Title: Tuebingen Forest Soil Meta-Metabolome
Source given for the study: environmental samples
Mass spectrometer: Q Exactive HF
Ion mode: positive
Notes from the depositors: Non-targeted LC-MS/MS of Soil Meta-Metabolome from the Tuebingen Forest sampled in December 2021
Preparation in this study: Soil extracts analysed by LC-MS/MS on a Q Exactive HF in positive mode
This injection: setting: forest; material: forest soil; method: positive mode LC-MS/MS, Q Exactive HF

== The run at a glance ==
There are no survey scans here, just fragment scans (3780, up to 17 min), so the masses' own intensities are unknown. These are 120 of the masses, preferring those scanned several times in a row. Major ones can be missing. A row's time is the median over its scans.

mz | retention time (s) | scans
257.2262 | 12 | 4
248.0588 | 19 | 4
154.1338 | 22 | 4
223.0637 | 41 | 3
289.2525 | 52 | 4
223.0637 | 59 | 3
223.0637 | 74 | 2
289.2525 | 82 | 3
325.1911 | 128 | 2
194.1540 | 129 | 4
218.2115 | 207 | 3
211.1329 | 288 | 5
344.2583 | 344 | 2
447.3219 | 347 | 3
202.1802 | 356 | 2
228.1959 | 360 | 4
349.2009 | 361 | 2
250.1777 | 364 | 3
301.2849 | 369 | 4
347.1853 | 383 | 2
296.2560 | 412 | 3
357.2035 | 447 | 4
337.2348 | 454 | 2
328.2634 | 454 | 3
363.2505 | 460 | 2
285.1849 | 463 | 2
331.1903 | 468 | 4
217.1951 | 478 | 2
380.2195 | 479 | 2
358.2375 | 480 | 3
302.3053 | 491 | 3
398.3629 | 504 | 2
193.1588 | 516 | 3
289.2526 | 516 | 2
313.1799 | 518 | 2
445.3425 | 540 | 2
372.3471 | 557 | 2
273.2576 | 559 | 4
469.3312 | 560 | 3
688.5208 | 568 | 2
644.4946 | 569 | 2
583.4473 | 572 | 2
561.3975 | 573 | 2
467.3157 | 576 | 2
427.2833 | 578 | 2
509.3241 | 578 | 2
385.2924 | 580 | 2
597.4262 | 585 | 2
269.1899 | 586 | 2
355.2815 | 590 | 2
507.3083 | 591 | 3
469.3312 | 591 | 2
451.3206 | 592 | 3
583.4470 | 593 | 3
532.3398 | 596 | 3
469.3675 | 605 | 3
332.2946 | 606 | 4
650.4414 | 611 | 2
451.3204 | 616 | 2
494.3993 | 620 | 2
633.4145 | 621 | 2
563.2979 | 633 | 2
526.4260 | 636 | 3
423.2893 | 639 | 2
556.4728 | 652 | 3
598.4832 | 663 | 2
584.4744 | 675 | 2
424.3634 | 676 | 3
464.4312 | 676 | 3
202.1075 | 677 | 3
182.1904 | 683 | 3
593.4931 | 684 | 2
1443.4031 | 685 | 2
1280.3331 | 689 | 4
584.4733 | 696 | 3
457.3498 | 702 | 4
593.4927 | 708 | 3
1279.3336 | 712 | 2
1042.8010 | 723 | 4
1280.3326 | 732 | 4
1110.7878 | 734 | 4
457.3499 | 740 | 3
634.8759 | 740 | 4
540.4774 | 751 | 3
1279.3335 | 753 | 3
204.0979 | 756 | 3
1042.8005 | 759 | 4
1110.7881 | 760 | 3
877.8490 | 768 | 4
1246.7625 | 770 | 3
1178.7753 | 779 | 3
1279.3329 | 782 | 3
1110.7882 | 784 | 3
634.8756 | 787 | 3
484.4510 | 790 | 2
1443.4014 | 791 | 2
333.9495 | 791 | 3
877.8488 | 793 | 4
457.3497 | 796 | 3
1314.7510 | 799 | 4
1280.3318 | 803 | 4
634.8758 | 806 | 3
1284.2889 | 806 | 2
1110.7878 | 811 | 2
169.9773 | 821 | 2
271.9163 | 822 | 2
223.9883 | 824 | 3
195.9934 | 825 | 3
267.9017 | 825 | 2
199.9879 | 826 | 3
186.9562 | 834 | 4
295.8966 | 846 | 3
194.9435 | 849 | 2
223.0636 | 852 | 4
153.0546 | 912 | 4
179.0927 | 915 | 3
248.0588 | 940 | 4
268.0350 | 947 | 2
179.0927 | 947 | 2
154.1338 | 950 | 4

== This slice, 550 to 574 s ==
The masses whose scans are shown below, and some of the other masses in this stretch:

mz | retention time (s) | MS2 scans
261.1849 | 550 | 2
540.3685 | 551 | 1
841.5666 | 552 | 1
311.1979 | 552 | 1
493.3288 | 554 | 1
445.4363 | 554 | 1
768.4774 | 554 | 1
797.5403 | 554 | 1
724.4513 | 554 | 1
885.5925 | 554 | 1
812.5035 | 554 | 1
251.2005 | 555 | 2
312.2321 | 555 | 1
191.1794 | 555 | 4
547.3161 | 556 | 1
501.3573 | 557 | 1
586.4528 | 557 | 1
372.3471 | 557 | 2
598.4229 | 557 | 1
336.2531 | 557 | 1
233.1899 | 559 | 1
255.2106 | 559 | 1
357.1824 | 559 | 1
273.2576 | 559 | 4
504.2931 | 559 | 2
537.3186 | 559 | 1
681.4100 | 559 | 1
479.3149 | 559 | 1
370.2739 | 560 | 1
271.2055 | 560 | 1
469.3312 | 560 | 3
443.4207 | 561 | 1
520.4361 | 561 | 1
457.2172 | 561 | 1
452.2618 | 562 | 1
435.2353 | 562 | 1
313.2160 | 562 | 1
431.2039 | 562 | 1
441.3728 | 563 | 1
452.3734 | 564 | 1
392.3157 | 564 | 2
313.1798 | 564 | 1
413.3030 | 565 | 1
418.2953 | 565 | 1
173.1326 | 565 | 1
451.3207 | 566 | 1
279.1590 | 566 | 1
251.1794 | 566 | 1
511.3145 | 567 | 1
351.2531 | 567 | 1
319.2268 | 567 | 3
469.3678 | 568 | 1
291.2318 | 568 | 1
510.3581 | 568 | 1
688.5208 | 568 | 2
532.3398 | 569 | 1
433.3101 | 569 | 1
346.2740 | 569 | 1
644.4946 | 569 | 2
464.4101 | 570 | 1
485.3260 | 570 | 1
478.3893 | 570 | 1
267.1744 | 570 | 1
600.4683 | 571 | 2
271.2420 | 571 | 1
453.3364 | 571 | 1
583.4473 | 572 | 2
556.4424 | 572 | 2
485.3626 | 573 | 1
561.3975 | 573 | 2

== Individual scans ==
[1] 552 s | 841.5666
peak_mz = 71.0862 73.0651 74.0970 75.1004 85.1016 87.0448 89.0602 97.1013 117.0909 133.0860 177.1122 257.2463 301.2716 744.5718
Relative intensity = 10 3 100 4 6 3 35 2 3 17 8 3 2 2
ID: Fragments with one fitting formula: 89.0602 C4H9O2+, 85.1016 C6H13+.

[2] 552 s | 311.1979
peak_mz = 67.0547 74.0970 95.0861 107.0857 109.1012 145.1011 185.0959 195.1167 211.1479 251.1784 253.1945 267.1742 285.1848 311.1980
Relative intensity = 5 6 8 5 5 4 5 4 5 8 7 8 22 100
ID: Composition C19H28NaO2+; not identified further. This ion alone may not settle the call. (p = 0.96).
Fragment ions:
m/z 67.0547 C5H7+
m/z 95.0861 C7H11+
m/z 107.0857 C8H11+
m/z 109.1012 C8H13+
m/z 145.1011 C11H13+
m/z 185.0959 C13H13O+
m/z 211.1479 C16H19+
m/z 253.1945 C19H25+
m/z 311.1980 C19H28NaO2+ precursor

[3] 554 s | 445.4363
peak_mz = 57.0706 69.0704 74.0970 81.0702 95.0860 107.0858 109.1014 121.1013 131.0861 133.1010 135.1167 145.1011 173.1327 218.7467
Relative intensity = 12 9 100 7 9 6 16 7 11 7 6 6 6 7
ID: Fragments with one fitting formula: 173.1327 C13H17+, 145.1011 C11H13+, 135.1167 C10H15+, 131.0861 C10H11+, 109.1014 C8H13+, 107.0858 C8H11+, 95.0860 C7H11+, 81.0702 C6H9+, 69.0704 C5H9+.

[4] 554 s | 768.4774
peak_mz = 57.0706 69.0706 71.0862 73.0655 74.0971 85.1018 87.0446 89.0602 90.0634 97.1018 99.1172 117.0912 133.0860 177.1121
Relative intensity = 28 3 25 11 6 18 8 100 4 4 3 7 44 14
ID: Ion formula probably C34H74NO15S+. (p = 0.58).
Fragment ions:
m/z 57.0706 C4H9+
m/z 71.0862 C5H11+
m/z 73.0655 C4H9O+
m/z 85.1018 C6H13+
m/z 87.0446 C4H7O2+
m/z 89.0602 C4H9O2+
m/z 117.0912 C6H13O2+
m/z 177.1121 C8H17O4+
Ranked candidates for C34H70O15S [M+NH4]+:
49% CCCCCCCCCCCCOCCOCCOCCOCCOCCOCCOCCOCCOCCOCCOCCOS(=O)(=O)O
51% other

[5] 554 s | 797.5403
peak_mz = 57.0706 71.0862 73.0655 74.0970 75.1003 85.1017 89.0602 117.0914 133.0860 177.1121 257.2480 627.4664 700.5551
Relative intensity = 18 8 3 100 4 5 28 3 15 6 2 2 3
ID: Fragments with one fitting formula: 89.0602 C4H9O2+.

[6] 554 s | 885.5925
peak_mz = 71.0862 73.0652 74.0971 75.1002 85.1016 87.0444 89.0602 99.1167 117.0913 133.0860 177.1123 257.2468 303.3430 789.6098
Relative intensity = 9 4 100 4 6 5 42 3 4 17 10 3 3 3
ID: Fragments with one fitting formula: 89.0602 C4H9O2+, 85.1016 C6H13+.

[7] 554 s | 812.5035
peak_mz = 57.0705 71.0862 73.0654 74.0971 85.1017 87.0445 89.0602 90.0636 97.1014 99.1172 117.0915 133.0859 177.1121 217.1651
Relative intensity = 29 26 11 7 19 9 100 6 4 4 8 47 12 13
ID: Tentatively CCCCCCCCCCCCOCCOCCOCCOCCOCCOCCOCCOCCOCCOCCOCCOCCOS(=O)(=O)O or a related isomer (C36H74O16S, [M+NH4]+). (p = 0.53).
Fragment ions:
m/z 57.0705 C4H9+
m/z 71.0862 C5H11+
m/z 73.0654 C4H9O+
m/z 85.1017 C6H13+
m/z 87.0445 C4H7O2+
m/z 89.0602 C4H9O2+
m/z 117.0915 C6H13O2+
m/z 177.1121 C8H17O4+

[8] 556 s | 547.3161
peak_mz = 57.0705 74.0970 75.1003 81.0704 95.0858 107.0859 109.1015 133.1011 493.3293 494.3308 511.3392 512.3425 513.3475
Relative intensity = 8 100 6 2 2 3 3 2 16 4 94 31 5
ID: Losses from the precursor: HCl to 511.3392. Fragments with one fitting formula: 74.0970 C4H12N+.

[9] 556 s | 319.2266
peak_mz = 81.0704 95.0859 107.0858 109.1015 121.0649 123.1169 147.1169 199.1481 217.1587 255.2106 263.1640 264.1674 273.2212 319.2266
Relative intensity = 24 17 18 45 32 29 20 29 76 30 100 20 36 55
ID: Composition C20H31O3+; not identified further. (p = 1.00). Likely class: Prenol lipids.
Fragment ions:
m/z 81.0704 C6H9+
m/z 95.0859 C7H11+
m/z 107.0858 C8H11+
m/z 109.1015 C8H13+
m/z 121.0649 C8H9O+
m/z 123.1169 C9H15+
m/z 147.1169 C11H15+
m/z 199.1481 C15H19+
m/z 217.1587 C15H21O+
m/z 255.2106 C19H27+ loss of CH2O2 + H2O
m/z 263.1640 C16H23O3+ loss of C4H8
m/z 273.2212 C19H29O+ loss of CH2O2
m/z 319.2266 C20H31O3+ precursor

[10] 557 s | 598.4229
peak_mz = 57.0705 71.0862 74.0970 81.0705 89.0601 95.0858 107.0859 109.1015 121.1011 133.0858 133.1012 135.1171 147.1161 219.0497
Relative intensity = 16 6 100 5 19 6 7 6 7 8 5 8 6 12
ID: Fragments with one fitting formula: 135.1171 C10H15+, 109.1015 C8H13+, 107.0859 C8H11+, 95.0858 C7H11+, 89.0601 C4H9O2+.

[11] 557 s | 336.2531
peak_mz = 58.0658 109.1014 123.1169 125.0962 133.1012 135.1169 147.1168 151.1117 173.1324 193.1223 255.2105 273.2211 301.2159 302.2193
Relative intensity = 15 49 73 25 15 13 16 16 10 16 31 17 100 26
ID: C20H34NO3+; most likely C20H30O3 as [M+NH4]+. No structure assigned. (p = 0.99).
Fragment ions:
m/z 109.1014 C8H13+
m/z 123.1169 C9H15+
m/z 125.0962 C8H13O+
m/z 135.1169 C10H15+
m/z 147.1168 C11H15+
m/z 151.1117 C10H15O+
m/z 173.1324 C13H17+
m/z 193.1223 C12H17O2+
m/z 255.2105 C19H27+
m/z 273.2211 C19H29O+ loss of CH5NO2
m/z 301.2159 C20H29O2+ loss of H2O + NH3

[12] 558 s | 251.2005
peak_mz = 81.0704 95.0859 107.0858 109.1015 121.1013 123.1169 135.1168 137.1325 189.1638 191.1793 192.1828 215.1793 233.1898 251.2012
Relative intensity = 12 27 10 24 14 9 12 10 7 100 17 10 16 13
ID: C16H27O2+; most likely C16H26O2 as [M+H]+. No structure assigned. (p = 0.97).
Fragment ions:
m/z 81.0704 C6H9+
m/z 95.0859 C7H11+
m/z 107.0858 C8H11+
m/z 109.1015 C8H13+
m/z 123.1169 C9H15+
m/z 135.1168 C10H15+
m/z 137.1325 C10H17+
m/z 189.1638 C14H21+ loss of C2H6O2
m/z 191.1793 C14H23+ loss of C2H4O2
m/z 215.1793 C16H23+ loss of 2 H2O
m/z 233.1898 C16H25O+ loss of H2O
m/z 251.2012 C16H27O2+ precursor
Ranked candidates for C16H26O2 [M+H]+:
38% Sclareolide, CC1(C)CCCC2(C)C1CCC1(C)OC(=O)CC12
4% CC1CCC2C(C)(C)CCCC23CC(=O)OC13C
4% CC1CC2C(C)(C)CCCC2(C)C2CC(=O)OC12
3% CC1CCCC2(C)C1CCC(C)C21CCC(=O)O1
51% other

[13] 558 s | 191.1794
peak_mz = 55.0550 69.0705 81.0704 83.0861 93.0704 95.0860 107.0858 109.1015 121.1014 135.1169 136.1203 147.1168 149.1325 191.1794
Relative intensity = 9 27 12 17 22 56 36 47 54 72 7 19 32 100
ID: Composition C14H23+; not identified further. (p = 1.00).
Fragment ions:
m/z 55.0550 C4H7+
m/z 69.0705 C5H9+
m/z 81.0704 C6H9+
m/z 83.0861 C6H11+
m/z 93.0704 C7H9+ loss of C7H14
m/z 95.0860 C7H11+ loss of C7H12
m/z 107.0858 C8H11+ loss of C6H12
m/z 109.1015 C8H13+ loss of C6H10
m/z 135.1169 C10H15+ loss of C4H8
m/z 147.1168 C11H15+ loss of C3H8
m/z 149.1325 C11H17+ loss of C3H6
m/z 191.1794 C14H23+ precursor

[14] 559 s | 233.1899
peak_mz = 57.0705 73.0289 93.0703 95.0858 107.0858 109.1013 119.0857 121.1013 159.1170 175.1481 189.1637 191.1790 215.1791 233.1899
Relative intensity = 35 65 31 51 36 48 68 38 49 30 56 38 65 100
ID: Elutes with scan 12, and the two masses fit one molecule, C16H26O2, as [M+H]+ there and [M+H-H2O]+ here. That would make the ion C16H25O+.
Fragment ions:
m/z 57.0705 C4H9+
m/z 93.0703 C7H9+
m/z 95.0858 C7H11+
m/z 107.0858 C8H11+
m/z 109.1013 C8H13+
m/z 119.0857 C9H11+
m/z 159.1170 C12H15+ loss of C4H10O
m/z 175.1481 C13H19+ loss of C3H6O
m/z 189.1637 C14H21+ loss of C2H4O
m/z 191.1790 C14H23+ loss of C2H2O
m/z 215.1791 C16H23+ loss of H2O
m/z 233.1899 C16H25O+ precursor

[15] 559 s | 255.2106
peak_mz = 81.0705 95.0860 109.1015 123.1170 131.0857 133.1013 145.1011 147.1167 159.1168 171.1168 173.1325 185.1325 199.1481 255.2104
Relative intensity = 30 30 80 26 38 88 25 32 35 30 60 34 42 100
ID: Composition C19H27+; not identified further. May be an in-source fragment. (p = 1.00).
Fragment ions:
m/z 81.0705 C6H9+
m/z 95.0860 C7H11+
m/z 109.1015 C8H13+
m/z 123.1170 C9H15+
m/z 131.0857 C10H11+
m/z 145.1011 C11H13+
m/z 147.1167 C11H15+
m/z 159.1168 C12H15+ loss of C7H12
m/z 171.1168 C13H15+ loss of C6H12
m/z 173.1325 C13H17+ loss of C6H10
m/z 185.1325 C14H17+ loss of C5H10
m/z 199.1481 C15H19+ loss of C4H8
m/z 255.2104 C19H27+ precursor

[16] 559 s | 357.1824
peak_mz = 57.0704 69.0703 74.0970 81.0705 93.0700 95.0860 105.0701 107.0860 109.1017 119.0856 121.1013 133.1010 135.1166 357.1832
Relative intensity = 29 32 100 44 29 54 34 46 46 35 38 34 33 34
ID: Appears at about the same time as scan 11, and the two masses fit one molecule, C20H30O3, as [M+NH4]+ there and [M+K]+ here. That would make the ion C20H30KO3+.
Fragment ions:
m/z 57.0704 C4H9+
m/z 69.0703 C5H9+
m/z 81.0705 C6H9+
m/z 93.0700 C7H9+
m/z 95.0860 C7H11+
m/z 105.0701 C8H9+
m/z 107.0860 C8H11+
m/z 109.1017 C8H13+
m/z 119.0856 C9H11+
m/z 135.1166 C10H15+
m/z 357.1832 C20H30KO3+ precursor

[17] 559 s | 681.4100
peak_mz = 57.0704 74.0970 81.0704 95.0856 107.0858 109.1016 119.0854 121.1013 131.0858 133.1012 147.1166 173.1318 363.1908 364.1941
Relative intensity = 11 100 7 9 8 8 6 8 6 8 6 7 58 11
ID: Fragments with one fitting formula: 147.1166 C11H15+, 131.0858 C10H11+, 119.0854 C9H11+, 109.1016 C8H13+, 107.0858 C8H11+, 95.0856 C7H11+, 81.0704 C6H9+, 74.0970 C4H12N+.

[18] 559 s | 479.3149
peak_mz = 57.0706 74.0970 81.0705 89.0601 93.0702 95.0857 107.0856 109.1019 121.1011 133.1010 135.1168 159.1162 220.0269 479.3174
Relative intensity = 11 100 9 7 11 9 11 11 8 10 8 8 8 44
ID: Fragments with one fitting formula: 135.1168 C10H15+, 107.0856 C8H11+, 95.0857 C7H11+, 93.0702 C7H9+, 89.0601 C4H9O2+, 81.0705 C6H9+.

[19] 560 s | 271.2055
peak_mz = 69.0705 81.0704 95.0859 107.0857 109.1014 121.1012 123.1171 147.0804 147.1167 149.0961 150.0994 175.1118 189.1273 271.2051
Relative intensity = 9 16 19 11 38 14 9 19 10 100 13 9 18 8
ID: Composition C19H27O+; not identified further. (p = 1.00).
Fragment ions:
m/z 69.0705 C5H9+
m/z 81.0704 C6H9+
m/z 95.0859 C7H11+
m/z 107.0857 C8H11+
m/z 109.1014 C8H13+
m/z 123.1171 C9H15+
m/z 147.0804 C10H11O+
m/z 147.1167 C11H15+
m/z 149.0961 C10H13O+
m/z 175.1118 C12H15O+ loss of C7H12
m/z 189.1273 C13H17O+ loss of C6H10
m/z 271.2051 C19H27O+ precursor

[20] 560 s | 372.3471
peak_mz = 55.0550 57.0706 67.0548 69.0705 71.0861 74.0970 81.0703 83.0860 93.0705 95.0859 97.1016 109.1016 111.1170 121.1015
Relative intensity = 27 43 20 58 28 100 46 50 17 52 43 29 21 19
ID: Composition C22H46NO3+; not identified further. (p = 0.99).
Fragment ions:
m/z 55.0550 C4H7+
m/z 57.0706 C4H9+
m/z 67.0548 C5H7+
m/z 69.0705 C5H9+
m/z 71.0861 C5H11+
m/z 81.0703 C6H9+
m/z 83.0860 C6H11+
m/z 93.0705 C7H9+
m/z 95.0859 C7H11+
m/z 97.1016 C7H13+
m/z 109.1016 C8H13+
m/z 111.1170 C8H15+

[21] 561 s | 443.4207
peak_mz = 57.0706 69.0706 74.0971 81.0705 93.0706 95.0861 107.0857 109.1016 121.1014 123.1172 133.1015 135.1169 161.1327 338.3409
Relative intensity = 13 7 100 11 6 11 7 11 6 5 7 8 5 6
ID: Fragments with one fitting formula: 161.1327 C12H17+, 135.1169 C10H15+, 123.1172 C9H15+, 109.1016 C8H13+, 107.0857 C8H11+, 95.0861 C7H11+.

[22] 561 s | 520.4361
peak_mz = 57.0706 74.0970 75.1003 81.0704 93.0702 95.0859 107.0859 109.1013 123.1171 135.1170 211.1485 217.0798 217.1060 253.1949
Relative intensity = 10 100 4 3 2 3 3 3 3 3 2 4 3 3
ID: Ion formula probably C32H58NO4+. (p = 0.53).
Fragment ions:
m/z 57.0706 C4H9+
m/z 74.0970 C4H12N+

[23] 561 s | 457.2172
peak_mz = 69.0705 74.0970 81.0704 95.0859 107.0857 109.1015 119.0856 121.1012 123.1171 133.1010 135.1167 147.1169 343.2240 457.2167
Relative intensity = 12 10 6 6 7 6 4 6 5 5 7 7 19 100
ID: Fragments with one fitting formula: 147.1169 C11H15+, 135.1167 C10H15+, 123.1171 C9H15+, 119.0856 C9H11+, 109.1015 C8H13+, 107.0857 C8H11+, 95.0859 C7H11+, 81.0704 C6H9+.

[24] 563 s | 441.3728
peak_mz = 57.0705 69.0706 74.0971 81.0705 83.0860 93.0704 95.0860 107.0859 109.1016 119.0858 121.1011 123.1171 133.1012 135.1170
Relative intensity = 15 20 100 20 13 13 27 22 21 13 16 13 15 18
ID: C30H49O2+; most likely C30H48O2 as [M+H]+. No structure assigned. (p = 0.85).
Fragment ions:
m/z 57.0705 C4H9+
m/z 69.0706 C5H9+
m/z 81.0705 C6H9+
m/z 83.0860 C6H11+
m/z 93.0704 C7H9+
m/z 95.0860 C7H11+
m/z 107.0859 C8H11+
m/z 109.1016 C8H13+
m/z 119.0858 C9H11+
m/z 123.1171 C9H15+
m/z 135.1170 C10H15+
Ranked candidates for C30H52O4 [M+H-2H2O]+:
14% Protopanaxatriol, CC(C)=CCCC(C)(O)C1CCC2(C)C1C(O)CC1C3(C)CCC(O)C(C)(C)C3C(O)CC12C
86% other

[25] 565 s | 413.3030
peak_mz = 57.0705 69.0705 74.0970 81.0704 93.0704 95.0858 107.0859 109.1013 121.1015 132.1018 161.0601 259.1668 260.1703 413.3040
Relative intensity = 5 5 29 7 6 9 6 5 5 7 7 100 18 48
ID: Fragments with one fitting formula: 132.1018 C6H14NO2+, 109.1013 C8H13+, 107.0859 C8H11+, 95.0858 C7H11+, 93.0704 C7H9+, 81.0704 C6H9+.

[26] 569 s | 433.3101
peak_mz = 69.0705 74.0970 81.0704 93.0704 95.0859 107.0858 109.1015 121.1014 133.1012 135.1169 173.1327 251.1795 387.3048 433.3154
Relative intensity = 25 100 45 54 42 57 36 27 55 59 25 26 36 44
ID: Composition C30H41O2+; not identified further. (p = 0.99).
Fragment ions:
m/z 69.0705 C5H9+
m/z 81.0704 C6H9+
m/z 93.0704 C7H9+
m/z 95.0859 C7H11+
m/z 107.0858 C8H11+
m/z 109.1015 C8H13+
m/z 135.1169 C10H15+
m/z 173.1327 C13H17+
m/z 251.1795 C19H23+
m/z 387.3048 C29H39+ loss of CH2O2
m/z 433.3154 C30H41O2+ precursor

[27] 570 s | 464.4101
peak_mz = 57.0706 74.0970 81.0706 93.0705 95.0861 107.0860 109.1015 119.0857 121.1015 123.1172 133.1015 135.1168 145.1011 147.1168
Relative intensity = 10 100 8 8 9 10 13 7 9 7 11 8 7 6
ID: Ion formula probably C29H54NO3+. (p = 0.83).
Fragment ions:
m/z 57.0706 C4H9+
m/z 74.0970 C4H12N+
m/z 81.0706 C6H9+
m/z 93.0705 C7H9+
m/z 95.0861 C7H11+
m/z 107.0860 C8H11+
m/z 109.1015 C8H13+
m/z 119.0857 C9H11+
m/z 123.1172 C9H15+
m/z 135.1168 C10H15+
m/z 145.1011 C11H13+
m/z 147.1168 C11H15+

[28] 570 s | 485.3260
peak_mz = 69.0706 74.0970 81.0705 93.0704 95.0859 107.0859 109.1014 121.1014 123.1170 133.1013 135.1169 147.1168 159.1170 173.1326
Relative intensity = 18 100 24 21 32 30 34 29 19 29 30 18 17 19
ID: Composition C30H45O5+; not identified further. (p = 0.99).
Fragment ions:
m/z 69.0706 C5H9+
m/z 81.0705 C6H9+
m/z 93.0704 C7H9+
m/z 95.0859 C7H11+
m/z 107.0859 C8H11+
m/z 109.1014 C8H13+
m/z 123.1170 C9H15+
m/z 135.1169 C10H15+
m/z 147.1168 C11H15+
m/z 159.1170 C12H15+
m/z 173.1326 C13H17+

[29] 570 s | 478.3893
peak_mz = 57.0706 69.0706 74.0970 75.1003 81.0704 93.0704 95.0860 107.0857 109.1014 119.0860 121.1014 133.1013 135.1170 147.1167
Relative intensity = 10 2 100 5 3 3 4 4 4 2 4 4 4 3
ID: Ion formula probably C29H52NO4+. (p = 0.86). Likely class: Steroids and steroid derivatives.
Fragment ions:
m/z 57.0706 C4H9+
m/z 74.0970 C4H12N+
m/z 95.0860 C7H11+
m/z 109.1014 C8H13+

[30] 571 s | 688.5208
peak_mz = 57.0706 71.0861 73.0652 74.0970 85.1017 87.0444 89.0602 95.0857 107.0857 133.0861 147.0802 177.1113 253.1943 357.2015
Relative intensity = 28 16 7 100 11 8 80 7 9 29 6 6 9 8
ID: Ion formula probably C34H74NO12+. (p = 0.64).
Fragment ions:
m/z 57.0706 C4H9+
m/z 71.0861 C5H11+
m/z 73.0652 C4H9O+
m/z 85.1017 C6H13+
m/z 87.0444 C4H7O2+
m/z 89.0602 C4H9O2+
m/z 95.0857 C7H11+
m/z 107.0857 C8H11+
m/z 147.0802 C10H11O+

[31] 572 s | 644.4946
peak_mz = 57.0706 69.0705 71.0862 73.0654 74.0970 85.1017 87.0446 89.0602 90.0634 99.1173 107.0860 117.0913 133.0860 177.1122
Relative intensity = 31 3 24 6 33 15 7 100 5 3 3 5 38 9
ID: Composition C32H70NO11+; not identified further. (p = 1.00). Likely class: Organooxygen compounds.
Fragment ions:
m/z 57.0706 C4H9+
m/z 71.0862 C5H11+
m/z 73.0654 C4H9O+
m/z 85.1017 C6H13+
m/z 87.0446 C4H7O2+
m/z 89.0602 C4H9O2+
m/z 117.0913 C6H13O2+
m/z 177.1122 C8H17O4+

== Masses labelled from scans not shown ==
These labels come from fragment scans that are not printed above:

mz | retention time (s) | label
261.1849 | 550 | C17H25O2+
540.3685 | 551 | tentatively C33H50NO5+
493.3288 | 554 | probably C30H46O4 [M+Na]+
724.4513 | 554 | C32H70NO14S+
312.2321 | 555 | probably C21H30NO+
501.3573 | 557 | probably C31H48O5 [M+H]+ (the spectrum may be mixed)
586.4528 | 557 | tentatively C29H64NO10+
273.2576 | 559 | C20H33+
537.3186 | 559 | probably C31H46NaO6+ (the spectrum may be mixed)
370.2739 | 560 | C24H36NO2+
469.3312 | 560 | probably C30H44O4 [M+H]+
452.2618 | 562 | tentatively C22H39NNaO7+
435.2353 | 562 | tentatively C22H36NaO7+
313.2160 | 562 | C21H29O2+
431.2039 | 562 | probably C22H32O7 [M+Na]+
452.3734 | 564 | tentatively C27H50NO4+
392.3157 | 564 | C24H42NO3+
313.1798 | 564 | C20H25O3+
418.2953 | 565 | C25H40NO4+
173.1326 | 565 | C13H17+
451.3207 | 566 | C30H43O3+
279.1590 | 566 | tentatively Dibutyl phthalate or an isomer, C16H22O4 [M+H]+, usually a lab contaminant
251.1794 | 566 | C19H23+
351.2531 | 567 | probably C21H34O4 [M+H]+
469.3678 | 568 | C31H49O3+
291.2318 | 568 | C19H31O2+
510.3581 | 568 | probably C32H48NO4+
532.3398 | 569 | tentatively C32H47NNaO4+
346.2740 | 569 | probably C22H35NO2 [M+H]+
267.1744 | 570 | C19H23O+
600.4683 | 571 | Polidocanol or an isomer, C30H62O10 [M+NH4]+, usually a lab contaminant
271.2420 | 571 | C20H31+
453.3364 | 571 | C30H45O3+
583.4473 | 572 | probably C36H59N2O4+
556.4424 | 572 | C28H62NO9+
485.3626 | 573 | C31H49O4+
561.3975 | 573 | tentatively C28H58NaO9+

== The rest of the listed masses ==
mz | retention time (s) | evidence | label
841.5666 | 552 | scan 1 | unlabelled
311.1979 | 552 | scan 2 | probably C19H28NaO2+
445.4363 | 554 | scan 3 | unlabelled
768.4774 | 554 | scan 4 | tentatively C34H74NO15S+
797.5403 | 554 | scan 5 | unlabelled
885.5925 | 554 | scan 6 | unlabelled
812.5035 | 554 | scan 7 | tentatively CCCCCCCCCCCCOCCOCCOCCOCCOCCOCCOCCOCCOCCOCCOCCOCCOS(=O)(=O)O or an isomer, C36H74O16S [M+NH4]+, usually a lab contaminant
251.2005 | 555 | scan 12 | probably C16H26O2 [M+H]+
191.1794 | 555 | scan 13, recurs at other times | C14H23+ (perhaps background, or a peak's tail)
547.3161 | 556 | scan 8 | unlabelled
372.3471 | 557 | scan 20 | C22H46NO3+
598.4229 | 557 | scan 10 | unlabelled
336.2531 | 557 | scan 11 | probably C20H30O3 [M+NH4]+
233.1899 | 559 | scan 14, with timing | probably [M+H-H2O]+ of the molecule that gives 251.2005 (C16H26O2)
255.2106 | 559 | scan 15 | C19H27+
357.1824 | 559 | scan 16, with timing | probably [M+K]+ of the molecule that gives 336.2531 (C20H30O3)
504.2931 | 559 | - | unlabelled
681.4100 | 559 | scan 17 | unlabelled
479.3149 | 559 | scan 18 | unlabelled
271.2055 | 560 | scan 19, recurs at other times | C19H27O+ (perhaps background, or a peak's tail)
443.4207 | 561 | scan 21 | unlabelled
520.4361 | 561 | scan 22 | tentatively C32H58NO4+
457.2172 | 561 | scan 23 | unlabelled
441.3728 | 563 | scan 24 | probably C30H48O2 [M+H]+
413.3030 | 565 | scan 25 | unlabelled
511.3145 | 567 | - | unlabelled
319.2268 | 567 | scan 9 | C20H31O3+
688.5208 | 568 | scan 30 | tentatively C34H74NO12+
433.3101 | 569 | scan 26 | C30H41O2+
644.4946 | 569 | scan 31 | C32H70NO11+
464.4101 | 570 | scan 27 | tentatively C29H54NO3+
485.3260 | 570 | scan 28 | C30H45O5+
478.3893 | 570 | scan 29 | tentatively C29H52NO4+

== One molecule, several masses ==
- At 555 s, 2 masses probably come from one molecule, C16H26O2: 251.2005 [M+H]+ and 233.1899 [M+H-H2O]+.
- At 557 s, 2 masses probably come from one molecule, C20H30O3: 336.2531 [M+NH4]+ and 357.1824 [M+K]+.